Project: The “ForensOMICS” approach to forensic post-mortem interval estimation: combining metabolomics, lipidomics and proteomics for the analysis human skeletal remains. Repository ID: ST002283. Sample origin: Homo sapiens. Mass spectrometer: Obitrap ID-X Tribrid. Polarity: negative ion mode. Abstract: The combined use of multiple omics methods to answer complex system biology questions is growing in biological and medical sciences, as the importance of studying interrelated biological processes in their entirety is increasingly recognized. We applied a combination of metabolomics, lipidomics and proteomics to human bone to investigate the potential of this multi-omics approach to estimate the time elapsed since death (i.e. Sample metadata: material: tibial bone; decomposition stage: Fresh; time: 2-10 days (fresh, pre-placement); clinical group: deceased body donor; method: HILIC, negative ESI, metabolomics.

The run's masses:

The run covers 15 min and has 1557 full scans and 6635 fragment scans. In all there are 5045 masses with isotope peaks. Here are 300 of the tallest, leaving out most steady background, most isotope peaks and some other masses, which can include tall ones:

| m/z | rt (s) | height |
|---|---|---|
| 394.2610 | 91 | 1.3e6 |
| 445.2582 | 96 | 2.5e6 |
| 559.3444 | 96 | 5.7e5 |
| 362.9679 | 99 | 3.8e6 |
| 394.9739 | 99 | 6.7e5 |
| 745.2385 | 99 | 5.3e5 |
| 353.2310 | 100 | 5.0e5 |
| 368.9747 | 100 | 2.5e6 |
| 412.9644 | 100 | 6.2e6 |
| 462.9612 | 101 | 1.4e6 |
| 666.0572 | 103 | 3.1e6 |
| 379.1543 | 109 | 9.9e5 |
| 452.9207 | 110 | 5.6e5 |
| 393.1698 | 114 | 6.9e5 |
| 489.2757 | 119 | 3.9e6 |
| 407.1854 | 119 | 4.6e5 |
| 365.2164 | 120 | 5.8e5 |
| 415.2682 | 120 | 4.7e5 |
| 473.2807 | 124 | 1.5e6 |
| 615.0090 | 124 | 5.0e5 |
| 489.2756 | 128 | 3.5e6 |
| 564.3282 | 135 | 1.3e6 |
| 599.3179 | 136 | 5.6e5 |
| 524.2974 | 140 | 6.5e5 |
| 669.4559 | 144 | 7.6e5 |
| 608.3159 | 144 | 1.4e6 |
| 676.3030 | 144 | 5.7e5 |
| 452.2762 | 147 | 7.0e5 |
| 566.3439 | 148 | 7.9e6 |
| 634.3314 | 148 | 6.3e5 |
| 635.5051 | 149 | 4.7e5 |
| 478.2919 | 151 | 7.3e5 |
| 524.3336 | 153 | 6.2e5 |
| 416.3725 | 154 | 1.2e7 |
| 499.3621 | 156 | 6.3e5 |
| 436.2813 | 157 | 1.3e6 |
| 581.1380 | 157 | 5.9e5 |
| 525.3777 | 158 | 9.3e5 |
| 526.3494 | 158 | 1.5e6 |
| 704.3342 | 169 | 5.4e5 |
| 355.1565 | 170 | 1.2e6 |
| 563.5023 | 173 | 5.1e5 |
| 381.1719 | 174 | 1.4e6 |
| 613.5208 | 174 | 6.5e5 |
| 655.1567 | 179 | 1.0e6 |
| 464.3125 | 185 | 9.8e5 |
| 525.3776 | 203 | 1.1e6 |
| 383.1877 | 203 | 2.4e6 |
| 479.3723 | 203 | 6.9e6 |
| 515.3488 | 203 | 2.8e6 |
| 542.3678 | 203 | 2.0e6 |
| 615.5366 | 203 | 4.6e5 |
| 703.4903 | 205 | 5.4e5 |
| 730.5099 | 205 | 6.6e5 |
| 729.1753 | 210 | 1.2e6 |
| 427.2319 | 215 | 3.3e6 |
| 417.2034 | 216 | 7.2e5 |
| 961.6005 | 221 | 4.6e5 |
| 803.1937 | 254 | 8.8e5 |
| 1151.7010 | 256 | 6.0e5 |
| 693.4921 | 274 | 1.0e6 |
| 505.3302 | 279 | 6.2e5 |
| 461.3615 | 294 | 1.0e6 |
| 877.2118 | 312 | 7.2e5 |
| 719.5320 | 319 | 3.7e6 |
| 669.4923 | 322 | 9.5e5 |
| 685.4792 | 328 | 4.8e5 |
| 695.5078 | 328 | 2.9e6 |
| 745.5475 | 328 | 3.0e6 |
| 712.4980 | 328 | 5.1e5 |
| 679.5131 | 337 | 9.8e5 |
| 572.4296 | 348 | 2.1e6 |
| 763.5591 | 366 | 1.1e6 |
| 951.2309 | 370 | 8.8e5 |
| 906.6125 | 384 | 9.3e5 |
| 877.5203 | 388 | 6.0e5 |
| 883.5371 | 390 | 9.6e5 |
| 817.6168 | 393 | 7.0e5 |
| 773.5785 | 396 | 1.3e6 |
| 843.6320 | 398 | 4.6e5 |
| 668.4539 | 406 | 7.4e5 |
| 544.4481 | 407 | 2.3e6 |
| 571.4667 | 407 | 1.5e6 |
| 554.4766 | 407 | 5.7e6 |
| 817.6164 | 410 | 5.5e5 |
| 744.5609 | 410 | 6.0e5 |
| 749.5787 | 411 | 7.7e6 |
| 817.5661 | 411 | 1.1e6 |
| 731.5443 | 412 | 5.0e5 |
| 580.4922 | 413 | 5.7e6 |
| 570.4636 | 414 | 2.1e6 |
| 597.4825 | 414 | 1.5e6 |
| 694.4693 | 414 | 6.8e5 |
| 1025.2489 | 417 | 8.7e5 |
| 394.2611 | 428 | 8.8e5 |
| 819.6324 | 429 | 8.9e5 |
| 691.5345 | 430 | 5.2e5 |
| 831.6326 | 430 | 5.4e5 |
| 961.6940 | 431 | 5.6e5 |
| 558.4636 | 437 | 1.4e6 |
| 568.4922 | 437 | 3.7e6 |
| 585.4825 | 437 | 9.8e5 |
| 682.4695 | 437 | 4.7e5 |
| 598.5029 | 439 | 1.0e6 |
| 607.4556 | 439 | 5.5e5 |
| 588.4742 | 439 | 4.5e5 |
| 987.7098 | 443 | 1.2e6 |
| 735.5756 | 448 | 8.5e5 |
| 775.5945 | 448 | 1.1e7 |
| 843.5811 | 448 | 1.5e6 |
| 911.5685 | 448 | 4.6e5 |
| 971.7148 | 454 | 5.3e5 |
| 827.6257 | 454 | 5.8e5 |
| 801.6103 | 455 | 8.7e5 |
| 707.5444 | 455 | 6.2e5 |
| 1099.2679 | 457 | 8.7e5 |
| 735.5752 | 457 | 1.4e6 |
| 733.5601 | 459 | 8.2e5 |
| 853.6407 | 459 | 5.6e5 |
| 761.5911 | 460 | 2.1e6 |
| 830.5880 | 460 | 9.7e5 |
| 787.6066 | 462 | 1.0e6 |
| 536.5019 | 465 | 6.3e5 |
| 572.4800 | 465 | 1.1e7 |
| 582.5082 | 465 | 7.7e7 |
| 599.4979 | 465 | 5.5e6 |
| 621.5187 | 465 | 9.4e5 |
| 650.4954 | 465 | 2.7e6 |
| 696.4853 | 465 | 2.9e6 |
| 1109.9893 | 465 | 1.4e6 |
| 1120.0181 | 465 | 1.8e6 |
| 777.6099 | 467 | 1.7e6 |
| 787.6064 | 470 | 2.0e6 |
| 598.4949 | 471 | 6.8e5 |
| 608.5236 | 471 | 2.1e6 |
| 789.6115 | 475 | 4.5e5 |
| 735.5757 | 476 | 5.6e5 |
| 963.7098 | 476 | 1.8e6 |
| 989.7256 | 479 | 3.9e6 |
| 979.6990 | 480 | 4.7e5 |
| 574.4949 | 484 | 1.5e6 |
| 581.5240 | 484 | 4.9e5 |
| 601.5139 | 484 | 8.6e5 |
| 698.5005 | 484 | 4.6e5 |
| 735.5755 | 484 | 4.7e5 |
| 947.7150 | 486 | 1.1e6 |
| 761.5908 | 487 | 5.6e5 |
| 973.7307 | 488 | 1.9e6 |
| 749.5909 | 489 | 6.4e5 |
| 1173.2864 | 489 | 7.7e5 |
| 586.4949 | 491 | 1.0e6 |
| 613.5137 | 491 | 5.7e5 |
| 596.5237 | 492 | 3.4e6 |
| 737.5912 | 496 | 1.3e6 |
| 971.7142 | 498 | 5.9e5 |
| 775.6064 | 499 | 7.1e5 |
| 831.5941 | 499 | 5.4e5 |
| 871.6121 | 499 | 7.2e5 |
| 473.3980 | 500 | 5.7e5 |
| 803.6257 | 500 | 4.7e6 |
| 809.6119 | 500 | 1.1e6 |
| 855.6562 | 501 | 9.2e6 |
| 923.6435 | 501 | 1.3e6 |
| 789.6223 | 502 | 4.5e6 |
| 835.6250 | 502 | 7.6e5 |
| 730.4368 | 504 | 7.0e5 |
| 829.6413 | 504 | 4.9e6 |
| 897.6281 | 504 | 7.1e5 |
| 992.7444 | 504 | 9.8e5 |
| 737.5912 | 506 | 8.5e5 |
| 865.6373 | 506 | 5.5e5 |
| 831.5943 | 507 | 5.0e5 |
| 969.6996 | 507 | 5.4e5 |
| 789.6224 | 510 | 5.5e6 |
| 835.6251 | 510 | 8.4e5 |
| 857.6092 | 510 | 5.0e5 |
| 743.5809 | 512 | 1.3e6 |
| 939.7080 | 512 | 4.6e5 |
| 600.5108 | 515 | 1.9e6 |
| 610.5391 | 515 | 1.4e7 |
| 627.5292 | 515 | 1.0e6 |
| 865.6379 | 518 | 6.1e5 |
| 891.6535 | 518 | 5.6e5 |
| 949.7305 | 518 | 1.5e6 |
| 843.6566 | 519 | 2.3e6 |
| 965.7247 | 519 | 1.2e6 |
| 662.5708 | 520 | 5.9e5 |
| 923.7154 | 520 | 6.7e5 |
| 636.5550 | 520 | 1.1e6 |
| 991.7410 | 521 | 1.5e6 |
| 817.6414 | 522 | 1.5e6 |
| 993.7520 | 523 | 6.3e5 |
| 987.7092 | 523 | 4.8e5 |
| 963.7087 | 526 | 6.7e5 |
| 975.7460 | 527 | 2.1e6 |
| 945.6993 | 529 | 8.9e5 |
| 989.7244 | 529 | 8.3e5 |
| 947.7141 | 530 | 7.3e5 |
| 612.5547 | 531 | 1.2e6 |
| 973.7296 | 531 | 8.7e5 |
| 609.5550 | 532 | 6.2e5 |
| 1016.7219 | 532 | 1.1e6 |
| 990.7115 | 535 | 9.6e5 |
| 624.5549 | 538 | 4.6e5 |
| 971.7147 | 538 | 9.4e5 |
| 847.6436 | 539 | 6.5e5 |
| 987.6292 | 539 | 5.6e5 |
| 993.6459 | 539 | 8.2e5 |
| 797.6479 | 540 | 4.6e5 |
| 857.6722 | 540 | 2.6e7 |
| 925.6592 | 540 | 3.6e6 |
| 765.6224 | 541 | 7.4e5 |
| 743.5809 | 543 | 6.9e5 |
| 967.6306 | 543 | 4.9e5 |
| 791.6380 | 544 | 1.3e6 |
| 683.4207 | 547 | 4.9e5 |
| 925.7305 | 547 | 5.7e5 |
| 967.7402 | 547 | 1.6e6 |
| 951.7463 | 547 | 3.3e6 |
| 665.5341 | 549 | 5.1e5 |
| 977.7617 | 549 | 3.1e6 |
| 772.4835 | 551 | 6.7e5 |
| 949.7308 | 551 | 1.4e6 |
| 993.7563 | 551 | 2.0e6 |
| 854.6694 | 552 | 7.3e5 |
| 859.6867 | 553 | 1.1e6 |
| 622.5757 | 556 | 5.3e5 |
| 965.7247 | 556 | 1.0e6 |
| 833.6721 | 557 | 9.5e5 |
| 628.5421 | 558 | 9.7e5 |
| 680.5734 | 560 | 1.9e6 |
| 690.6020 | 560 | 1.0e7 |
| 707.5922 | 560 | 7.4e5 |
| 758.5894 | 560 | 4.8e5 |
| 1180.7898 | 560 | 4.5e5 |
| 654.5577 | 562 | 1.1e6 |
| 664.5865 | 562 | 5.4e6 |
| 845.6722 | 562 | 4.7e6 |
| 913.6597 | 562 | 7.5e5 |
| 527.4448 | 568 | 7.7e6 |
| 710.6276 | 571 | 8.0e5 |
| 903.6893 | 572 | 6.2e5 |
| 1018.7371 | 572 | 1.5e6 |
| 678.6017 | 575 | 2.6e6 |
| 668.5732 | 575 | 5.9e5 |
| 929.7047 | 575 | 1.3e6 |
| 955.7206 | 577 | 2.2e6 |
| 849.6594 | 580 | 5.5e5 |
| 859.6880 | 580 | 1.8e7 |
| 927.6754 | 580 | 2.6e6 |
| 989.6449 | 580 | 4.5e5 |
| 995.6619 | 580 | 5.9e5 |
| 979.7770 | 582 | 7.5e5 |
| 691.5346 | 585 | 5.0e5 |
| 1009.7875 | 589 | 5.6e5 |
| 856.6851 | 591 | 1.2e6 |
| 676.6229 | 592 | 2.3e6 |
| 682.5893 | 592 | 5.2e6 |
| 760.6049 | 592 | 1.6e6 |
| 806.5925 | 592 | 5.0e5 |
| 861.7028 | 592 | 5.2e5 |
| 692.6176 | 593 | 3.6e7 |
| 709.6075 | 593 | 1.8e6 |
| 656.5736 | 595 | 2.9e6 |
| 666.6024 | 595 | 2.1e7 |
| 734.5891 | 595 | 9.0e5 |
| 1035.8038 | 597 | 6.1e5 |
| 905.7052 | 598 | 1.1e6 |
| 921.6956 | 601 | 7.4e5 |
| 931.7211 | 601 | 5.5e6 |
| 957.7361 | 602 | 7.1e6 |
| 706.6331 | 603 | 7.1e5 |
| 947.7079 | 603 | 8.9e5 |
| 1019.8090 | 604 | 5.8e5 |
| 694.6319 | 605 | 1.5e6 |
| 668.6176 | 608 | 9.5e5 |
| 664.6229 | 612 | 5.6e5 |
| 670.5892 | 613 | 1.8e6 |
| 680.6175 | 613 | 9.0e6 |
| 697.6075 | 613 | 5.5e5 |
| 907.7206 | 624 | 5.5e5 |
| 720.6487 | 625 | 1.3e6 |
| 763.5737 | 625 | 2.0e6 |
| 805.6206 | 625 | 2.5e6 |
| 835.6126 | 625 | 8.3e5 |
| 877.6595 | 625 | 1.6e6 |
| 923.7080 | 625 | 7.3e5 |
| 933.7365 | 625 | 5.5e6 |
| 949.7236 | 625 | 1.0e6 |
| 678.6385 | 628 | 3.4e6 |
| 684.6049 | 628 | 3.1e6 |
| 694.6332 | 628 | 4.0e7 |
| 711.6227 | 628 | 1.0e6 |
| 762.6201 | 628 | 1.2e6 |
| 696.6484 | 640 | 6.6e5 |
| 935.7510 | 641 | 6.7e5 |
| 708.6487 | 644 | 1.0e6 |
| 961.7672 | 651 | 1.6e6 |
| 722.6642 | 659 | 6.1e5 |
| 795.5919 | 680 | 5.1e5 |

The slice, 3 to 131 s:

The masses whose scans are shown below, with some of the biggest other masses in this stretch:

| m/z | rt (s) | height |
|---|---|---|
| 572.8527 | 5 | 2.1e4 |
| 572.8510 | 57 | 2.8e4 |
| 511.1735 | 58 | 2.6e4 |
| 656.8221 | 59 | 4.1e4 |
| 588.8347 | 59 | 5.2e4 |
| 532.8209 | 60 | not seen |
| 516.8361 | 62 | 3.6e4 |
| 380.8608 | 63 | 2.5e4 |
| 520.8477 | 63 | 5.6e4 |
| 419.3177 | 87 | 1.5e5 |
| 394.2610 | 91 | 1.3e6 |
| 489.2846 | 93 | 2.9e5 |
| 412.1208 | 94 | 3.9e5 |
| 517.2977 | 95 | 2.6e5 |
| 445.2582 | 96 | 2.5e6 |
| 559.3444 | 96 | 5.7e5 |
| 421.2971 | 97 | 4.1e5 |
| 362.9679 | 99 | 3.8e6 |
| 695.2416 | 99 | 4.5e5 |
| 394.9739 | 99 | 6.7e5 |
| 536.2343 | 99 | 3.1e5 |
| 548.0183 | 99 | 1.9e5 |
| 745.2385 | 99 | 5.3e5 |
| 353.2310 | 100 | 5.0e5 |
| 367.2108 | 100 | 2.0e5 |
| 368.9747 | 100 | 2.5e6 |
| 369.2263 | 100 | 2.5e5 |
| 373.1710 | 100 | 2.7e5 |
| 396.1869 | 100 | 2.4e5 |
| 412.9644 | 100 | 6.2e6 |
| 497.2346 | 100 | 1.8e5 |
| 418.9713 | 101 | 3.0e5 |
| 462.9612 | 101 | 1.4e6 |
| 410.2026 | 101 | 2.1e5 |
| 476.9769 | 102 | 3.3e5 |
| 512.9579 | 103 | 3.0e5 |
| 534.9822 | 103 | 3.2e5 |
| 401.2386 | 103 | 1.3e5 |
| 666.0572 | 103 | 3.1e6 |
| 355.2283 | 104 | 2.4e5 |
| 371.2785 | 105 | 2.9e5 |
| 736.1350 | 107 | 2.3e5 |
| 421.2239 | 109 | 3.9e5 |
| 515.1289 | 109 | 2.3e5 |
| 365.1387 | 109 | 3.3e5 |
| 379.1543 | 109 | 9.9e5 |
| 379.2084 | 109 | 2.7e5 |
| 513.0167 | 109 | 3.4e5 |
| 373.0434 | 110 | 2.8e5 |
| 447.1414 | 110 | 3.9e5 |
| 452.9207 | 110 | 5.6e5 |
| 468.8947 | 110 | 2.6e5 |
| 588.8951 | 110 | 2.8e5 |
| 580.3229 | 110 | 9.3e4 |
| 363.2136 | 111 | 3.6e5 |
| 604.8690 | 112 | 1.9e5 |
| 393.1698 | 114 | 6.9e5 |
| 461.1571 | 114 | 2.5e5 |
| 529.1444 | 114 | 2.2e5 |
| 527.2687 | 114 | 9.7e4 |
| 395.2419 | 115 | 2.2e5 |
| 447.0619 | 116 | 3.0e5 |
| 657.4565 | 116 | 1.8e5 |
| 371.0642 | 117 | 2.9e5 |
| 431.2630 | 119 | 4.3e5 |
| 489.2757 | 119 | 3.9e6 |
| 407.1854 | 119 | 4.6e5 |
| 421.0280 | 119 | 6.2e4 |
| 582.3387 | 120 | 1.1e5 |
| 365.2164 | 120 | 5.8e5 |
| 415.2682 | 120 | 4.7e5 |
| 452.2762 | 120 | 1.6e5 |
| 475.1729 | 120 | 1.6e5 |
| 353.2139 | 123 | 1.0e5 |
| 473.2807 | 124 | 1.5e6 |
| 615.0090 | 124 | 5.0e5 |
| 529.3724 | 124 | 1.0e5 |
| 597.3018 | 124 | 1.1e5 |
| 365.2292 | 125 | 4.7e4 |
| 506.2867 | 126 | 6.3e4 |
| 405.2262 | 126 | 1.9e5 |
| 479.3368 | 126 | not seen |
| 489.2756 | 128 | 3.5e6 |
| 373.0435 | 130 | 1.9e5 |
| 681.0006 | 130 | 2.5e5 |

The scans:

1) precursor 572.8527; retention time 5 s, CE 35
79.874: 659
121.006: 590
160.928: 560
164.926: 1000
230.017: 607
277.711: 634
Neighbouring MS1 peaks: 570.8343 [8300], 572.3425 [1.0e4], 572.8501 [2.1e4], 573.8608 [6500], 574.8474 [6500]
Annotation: Likely inorganic or metal-containing ion. Confidence 0.65.

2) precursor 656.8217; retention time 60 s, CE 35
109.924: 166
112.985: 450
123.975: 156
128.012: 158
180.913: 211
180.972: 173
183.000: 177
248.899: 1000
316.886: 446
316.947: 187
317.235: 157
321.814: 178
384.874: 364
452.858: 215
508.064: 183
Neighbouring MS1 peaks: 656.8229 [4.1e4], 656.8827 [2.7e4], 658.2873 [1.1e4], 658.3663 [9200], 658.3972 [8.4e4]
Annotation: Likely inorganic or metal-containing ion. Confidence 0.80.

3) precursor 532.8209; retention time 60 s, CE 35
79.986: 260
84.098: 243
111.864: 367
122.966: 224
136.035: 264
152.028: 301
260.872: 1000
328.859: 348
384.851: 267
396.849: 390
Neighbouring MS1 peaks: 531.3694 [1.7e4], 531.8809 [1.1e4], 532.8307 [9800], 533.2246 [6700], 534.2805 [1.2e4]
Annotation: Likely inorganic or metal-containing ion. Confidence 0.65.

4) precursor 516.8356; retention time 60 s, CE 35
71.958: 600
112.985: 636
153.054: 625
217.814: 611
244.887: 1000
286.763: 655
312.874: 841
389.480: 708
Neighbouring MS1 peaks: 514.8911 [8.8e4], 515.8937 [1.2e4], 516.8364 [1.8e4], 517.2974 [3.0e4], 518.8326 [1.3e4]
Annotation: Likely inorganic or metal-containing ion. Confidence 0.65. The spectrum may be mixed.

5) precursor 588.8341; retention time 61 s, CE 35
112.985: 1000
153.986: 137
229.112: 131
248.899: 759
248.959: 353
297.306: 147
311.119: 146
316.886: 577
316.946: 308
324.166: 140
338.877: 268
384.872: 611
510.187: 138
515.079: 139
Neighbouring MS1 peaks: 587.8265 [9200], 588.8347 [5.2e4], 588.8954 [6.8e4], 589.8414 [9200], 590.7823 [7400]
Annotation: Likely inorganic or metal-containing ion. Confidence 0.80. The spectrum may be mixed.

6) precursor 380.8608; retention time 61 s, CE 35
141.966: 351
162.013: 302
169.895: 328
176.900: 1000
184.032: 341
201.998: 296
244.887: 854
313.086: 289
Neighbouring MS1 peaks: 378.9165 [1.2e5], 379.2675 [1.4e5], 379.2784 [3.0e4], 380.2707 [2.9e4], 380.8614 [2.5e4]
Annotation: Likely inorganic or metal-containing ion. A better scan would help confirm this. Confidence 0.78. The spectrum may be mixed.

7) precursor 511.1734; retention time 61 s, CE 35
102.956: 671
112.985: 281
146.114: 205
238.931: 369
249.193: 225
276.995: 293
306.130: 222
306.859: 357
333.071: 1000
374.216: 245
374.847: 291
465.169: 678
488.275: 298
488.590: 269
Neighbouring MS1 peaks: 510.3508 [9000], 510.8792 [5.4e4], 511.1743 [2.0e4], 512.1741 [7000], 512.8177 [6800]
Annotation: Formula candidates: C27H31N2O4S2-, score 0.11. Neutral losses: CH2O2 to 465.169. The spectrum may be mixed.

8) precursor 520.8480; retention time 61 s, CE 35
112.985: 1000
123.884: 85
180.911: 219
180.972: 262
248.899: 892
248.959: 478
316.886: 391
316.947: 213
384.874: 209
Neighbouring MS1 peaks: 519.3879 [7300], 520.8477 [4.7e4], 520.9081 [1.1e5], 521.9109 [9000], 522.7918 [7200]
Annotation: Likely inorganic or metal-containing ion. Confidence 0.80. The spectrum may be mixed.

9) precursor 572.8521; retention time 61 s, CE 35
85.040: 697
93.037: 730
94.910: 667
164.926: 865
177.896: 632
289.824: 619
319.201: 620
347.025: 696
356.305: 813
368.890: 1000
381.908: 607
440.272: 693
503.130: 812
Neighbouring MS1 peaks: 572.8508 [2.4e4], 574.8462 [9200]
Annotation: Likely inorganic or metal-containing ion. A better scan would help confirm this. Confidence 0.77.

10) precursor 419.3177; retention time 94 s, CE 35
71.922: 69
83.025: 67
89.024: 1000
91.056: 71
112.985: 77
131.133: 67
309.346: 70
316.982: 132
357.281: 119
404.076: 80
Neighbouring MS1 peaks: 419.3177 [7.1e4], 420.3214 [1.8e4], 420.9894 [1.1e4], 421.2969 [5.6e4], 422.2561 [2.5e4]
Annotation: Formula candidates: C26H43O4-, score 0.60. If right, neutral C26H44O4, [M-H]-. If C26H43O4-: assigned product ions: 357.281 C24H37O2-, 91.056 C7H7-, 89.024 C3H5O3-.

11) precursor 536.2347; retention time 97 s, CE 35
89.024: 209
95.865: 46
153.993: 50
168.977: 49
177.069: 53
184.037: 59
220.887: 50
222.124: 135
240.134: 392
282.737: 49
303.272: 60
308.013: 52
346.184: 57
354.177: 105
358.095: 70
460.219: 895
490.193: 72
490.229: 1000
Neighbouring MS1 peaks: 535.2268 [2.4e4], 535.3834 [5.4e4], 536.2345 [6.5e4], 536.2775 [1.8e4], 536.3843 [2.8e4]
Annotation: Ion formula C24H34N5O9-; adduct and structure open. Confidence 1.00.
Fragment ions:
  m/z 490.229 C23H32N5O7-
  m/z 490.193 C22H28N5O8-
  m/z 460.219 C22H30N5O6-
  m/z 308.013 C11H6N3O8-
  m/z 240.134 C11H18N3O3-
  m/z 222.124 C11H16N3O2-
  m/z 177.069 C14H9-
  m/z 89.024 C3H5O3-

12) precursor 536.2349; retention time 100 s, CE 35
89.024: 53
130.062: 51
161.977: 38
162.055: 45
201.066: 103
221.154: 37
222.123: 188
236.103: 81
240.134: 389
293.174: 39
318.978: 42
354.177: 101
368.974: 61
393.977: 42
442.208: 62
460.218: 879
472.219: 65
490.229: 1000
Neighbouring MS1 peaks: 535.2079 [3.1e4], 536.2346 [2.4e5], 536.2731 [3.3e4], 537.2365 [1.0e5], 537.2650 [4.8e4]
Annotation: Ion formula C24H34N5O9-; adduct and structure open. Confidence 1.00.
Fragment ions:
  m/z 490.229 C23H32N5O7-
  m/z 472.219 C23H30N5O6-
  m/z 460.218 C22H30N5O6-
  m/z 240.134 C11H18N3O3-
  m/z 236.103 C11H14N3O3-
  m/z 222.123 C11H16N3O2-
  m/z 201.066 C11H9N2O2-
  m/z 162.055 C9H8NO2-
  m/z 130.062 C4H8N3O2-
  m/z 89.024 C3H5O3-

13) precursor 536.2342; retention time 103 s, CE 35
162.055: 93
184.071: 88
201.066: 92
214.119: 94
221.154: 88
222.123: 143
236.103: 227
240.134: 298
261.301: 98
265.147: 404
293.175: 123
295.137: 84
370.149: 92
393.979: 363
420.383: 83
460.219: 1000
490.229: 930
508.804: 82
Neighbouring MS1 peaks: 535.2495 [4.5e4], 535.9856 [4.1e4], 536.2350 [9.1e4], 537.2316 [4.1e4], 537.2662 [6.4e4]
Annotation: Ion formula C24H34N5O9-; adduct and structure open. Confidence 0.96.
Fragment ions:
  m/z 490.229 C23H32N5O7-
  m/z 460.219 C22H30N5O6-
  m/z 295.137 C12H23O8-
  m/z 240.134 C11H18N3O3-
  m/z 236.103 C11H14N3O3-
  m/z 222.123 C11H16N3O2-
  m/z 221.154 C14H21O2-
  m/z 214.119 C9H16N3O3-
  m/z 201.066 C11H9N2O2-
  m/z 184.071 C7H10N3O3-
  m/z 162.055 C9H8NO2-

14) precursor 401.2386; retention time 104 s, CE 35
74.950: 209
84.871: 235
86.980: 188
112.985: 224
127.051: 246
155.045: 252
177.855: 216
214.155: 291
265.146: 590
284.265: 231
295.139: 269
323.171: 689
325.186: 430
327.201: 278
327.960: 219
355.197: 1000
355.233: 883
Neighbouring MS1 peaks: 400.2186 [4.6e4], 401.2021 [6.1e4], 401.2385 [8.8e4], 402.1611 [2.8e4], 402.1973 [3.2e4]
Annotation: Neutral losses: CH2O2 to 355.233, C2H6O to 355.197.

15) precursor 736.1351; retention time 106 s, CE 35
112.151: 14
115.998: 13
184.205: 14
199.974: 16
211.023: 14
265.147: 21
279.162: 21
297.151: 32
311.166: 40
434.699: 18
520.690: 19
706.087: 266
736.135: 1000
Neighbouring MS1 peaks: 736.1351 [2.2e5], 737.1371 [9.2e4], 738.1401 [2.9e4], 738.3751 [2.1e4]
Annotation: Formula candidates: C42H27NO10P-, score 0.23.

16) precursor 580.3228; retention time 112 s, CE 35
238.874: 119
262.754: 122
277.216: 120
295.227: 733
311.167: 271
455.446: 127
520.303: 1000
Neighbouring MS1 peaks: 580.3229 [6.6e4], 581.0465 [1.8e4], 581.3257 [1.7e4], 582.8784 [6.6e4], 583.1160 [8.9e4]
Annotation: Tentatively the lipid LPC 18:2;O (C26H50NO8P, [M+HCOO]-). Confidence 0.78.
Fragment ions:
  m/z 520.303 C25H47NO8P-
  m/z 295.227 C18H31O3-
  m/z 277.216 C18H29O2-

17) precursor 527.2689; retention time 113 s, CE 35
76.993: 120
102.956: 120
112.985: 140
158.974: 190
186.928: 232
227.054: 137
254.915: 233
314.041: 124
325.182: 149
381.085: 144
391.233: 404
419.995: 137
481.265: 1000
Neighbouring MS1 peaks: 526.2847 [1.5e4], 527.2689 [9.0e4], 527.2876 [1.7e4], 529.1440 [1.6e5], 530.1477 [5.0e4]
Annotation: Ion formula C23H43O13-; adduct and structure open. A better scan would help confirm this. Confidence 0.96.
Fragment ions:
  m/z 481.265 C22H41O11-
  m/z 391.233 C19H35O8-
  m/z 325.182 C14H29O8-
  m/z 227.054 C10H11O6-

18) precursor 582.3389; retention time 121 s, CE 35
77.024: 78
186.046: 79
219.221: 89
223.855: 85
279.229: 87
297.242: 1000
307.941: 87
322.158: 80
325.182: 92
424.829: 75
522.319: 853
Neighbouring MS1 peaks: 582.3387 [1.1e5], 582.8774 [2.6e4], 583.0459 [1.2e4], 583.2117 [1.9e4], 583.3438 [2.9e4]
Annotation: Ion formula probably C27H53NO10P-. Another ion of the same compound would help confirm this. Confidence 0.59.
Fragment ions:
  m/z 522.319 C25H49NO8P-
  m/z 297.242 C18H33O3-
  m/z 279.229 C18H31O2-
  m/z 77.024 C2H5O3-

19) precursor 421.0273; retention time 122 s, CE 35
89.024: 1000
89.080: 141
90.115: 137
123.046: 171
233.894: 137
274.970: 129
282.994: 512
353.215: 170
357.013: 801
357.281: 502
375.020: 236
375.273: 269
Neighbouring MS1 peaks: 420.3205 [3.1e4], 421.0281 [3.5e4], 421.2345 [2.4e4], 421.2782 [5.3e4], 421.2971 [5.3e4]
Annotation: Formula candidates: C11H19O13P2-, score 0.19; C19H18BrO6-, score 0.09. Neutral losses: CH2O2 + H2O to 357.013. The spectrum may be mixed.

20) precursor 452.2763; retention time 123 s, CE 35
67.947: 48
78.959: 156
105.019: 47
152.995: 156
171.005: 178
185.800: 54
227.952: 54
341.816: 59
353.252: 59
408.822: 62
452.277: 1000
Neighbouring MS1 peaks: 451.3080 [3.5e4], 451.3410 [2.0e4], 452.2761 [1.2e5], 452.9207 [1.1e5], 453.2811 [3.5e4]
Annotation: Ion formula probably C21H43NO7P-. Confidence 0.62. The spectrum may be mixed.
Fragment ions:
  m/z 452.277 C21H43NO7P- precursor
  m/z 171.005 C3H8O6P-
  m/z 152.995 C3H6O5P-
  m/z 105.019 C3H5O4-
  m/z 78.959 O3P-

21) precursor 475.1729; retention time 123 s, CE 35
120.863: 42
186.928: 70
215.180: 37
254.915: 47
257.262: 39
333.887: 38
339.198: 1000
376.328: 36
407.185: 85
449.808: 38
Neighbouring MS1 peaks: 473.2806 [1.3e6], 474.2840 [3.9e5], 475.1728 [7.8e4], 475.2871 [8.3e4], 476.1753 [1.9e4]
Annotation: Formula candidates: C21H32O10P-, score 0.41. The spectrum may be mixed.

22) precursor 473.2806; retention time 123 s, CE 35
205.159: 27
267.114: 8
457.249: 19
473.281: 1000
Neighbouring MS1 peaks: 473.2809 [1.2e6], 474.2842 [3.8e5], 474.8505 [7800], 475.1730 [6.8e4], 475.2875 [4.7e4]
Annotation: Ion formula C28H42O4P-; adduct and structure open. Confidence 0.99.
Fragment ions:
  m/z 473.281 C28H42O4P- precursor
  m/z 457.249 C27H38O4P-
  m/z 267.114 C14H20O3P-
  m/z 205.159 C14H21O-

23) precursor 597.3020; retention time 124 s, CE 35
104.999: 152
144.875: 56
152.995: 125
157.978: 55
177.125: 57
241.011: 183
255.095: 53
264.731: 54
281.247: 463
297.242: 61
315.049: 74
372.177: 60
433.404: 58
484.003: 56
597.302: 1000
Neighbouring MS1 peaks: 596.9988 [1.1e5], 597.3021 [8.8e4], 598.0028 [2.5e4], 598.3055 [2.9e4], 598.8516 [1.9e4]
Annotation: Probably LPI 18:1, C27H51O12P, as [M-H]-. Confidence 0.74. The spectrum may be mixed.
Fragment ions:
  m/z 597.302 C27H50O12P- precursor
  m/z 297.242 C18H33O3-
  m/z 281.247 C18H33O2-
  m/z 241.011 C6H10O8P-
  m/z 152.995 C3H6O5P-

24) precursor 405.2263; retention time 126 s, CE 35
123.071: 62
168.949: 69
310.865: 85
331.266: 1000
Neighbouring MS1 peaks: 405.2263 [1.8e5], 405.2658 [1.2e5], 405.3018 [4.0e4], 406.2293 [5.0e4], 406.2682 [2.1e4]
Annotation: Ion formula probably C23H33O6-. Another ion of the same compound would help confirm this. Some main peaks are unassigned, so the spectrum may be mixed.

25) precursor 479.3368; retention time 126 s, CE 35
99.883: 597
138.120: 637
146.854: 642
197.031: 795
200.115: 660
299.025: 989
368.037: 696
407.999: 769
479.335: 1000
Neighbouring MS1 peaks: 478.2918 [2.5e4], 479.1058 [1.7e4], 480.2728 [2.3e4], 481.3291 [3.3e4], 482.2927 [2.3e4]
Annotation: Ion formula probably C28H47O6-. A better scan would help confirm this. Some main peaks are unassigned, so the spectrum may be mixed.

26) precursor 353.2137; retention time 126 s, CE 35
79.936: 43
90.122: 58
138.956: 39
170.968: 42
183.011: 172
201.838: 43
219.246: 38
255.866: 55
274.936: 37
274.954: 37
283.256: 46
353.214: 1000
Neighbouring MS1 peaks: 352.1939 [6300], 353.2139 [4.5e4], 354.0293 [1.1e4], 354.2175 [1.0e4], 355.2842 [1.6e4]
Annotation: Ion formula probably C20H33O3S-. A better scan would help confirm this.

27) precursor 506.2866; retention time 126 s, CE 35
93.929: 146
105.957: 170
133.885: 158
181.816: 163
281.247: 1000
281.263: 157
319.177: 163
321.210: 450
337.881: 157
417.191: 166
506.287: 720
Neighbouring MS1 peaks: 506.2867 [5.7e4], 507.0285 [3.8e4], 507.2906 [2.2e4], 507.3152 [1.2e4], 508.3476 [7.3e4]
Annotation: Formula candidates: C26H40N3O7-, score 0.09.

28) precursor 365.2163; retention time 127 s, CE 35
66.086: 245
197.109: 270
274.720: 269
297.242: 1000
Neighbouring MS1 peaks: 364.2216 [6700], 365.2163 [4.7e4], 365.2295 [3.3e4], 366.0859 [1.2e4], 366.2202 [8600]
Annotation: Ion formula probably C18H35O5S-. What was isolated is the M+2 isotope of that ion. Confidence 0.54.

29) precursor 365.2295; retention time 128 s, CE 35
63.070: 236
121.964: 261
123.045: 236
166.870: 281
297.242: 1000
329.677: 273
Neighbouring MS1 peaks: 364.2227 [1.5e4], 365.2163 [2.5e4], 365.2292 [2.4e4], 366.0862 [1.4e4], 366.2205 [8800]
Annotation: Formula candidates: C21H33O5-, score 0.09. The spectrum may be mixed.

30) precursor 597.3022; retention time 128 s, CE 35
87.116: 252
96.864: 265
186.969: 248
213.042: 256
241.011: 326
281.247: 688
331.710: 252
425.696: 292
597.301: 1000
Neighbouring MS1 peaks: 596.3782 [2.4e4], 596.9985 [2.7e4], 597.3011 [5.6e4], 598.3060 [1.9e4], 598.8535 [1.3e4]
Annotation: lysophosphatidylinositol; LPI 18:1; C27H51O12P; [M-H]-.
Fragment ions:
  m/z 597.301 C27H50O12P- precursor
  m/z 281.247 C18H33O2-
  m/z 241.011 C6H10O8P-
  m/z 213.042 C9H9O6-
  m/z 87.116 C6H15-

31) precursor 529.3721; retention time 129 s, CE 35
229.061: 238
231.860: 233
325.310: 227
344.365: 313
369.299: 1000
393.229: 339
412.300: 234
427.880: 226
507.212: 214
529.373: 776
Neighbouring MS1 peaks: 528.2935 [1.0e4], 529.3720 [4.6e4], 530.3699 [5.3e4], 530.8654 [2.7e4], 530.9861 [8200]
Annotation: Ion formula C29H53O8-; adduct and structure open. A better scan would help confirm this.

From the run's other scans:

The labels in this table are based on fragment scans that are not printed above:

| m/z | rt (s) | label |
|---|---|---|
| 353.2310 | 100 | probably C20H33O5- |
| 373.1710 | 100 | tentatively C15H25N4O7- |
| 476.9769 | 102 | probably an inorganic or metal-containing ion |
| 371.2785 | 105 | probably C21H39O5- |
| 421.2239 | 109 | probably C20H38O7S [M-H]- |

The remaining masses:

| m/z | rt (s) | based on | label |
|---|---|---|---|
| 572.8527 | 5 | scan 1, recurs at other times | probably an inorganic or metal-containing ion (perhaps background, or a peak's tail) |
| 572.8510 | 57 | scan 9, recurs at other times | probably an inorganic or metal-containing ion (perhaps background, or a peak's tail) |
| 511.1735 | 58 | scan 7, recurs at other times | not assigned (perhaps background, or a peak's tail) |
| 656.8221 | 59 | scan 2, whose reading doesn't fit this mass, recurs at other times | not assigned (perhaps background, or a peak's tail) |
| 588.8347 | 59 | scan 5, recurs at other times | probably an inorganic or metal-containing ion (perhaps background, or a peak's tail) |
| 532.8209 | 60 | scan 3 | probably an inorganic or metal-containing ion (not in the survey scan, so doubtful) |
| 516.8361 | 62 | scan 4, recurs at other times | probably an inorganic or metal-containing ion (perhaps background, or a peak's tail) |
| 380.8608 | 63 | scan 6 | probably an inorganic or metal-containing ion |
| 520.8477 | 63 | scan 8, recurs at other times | probably an inorganic or metal-containing ion (perhaps background, or a peak's tail) |
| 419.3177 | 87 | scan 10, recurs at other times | not assigned (perhaps background, or a peak's tail) |
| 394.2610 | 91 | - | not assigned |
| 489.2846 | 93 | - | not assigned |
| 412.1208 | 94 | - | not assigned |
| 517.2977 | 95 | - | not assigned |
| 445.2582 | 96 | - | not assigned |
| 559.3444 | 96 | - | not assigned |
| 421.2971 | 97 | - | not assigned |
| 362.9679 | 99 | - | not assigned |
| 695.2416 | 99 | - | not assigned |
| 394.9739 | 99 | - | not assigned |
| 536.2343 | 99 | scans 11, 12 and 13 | C24H34N5O9- |
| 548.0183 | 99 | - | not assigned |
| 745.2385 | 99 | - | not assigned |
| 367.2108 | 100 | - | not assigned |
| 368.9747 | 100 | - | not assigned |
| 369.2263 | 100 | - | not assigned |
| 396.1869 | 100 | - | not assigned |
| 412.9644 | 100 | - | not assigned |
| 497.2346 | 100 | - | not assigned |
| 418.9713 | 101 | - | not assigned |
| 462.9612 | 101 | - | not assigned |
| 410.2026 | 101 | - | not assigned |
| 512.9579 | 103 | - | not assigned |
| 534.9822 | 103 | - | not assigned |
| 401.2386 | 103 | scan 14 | not assigned |
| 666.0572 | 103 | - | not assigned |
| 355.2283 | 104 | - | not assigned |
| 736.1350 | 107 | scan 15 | not assigned |
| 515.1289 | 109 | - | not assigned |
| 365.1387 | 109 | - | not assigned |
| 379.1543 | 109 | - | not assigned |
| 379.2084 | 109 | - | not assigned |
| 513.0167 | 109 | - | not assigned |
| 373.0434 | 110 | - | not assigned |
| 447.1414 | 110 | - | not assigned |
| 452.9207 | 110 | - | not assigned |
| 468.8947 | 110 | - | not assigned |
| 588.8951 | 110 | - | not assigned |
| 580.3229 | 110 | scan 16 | tentatively LPC 18:2;O, C26H50NO8P [M+HCOO]- |
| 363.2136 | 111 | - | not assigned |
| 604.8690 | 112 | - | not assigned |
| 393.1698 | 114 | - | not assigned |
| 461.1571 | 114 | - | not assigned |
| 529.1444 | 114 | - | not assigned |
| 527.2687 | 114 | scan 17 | probably C23H43O13- |
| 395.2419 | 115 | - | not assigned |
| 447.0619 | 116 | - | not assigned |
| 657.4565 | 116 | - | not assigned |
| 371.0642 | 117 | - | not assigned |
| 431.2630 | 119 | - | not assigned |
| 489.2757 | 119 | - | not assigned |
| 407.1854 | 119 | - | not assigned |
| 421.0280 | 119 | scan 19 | not assigned |
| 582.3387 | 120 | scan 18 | tentatively C27H53NO10P- |
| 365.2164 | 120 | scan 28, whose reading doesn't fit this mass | not assigned |
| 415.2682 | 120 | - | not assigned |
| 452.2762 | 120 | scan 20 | tentatively C21H43NO7P- (the spectrum may be mixed) |
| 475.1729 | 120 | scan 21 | not assigned |
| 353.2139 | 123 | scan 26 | tentatively C20H33O3S- |
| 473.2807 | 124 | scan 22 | C28H42O4P- |
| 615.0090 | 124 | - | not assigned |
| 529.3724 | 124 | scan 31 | probably C29H53O8- |
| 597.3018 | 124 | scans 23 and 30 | likely LPI 18:1, C27H51O12P [M-H]- (the spectrum may be mixed) |
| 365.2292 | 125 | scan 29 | not assigned |
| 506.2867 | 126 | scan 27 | not assigned |
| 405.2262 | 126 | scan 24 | tentatively C23H33O6- (the spectrum may be mixed) |
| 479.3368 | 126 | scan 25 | tentatively C28H47O6- (the spectrum may be mixed) (not in the survey scan, so doubtful) |
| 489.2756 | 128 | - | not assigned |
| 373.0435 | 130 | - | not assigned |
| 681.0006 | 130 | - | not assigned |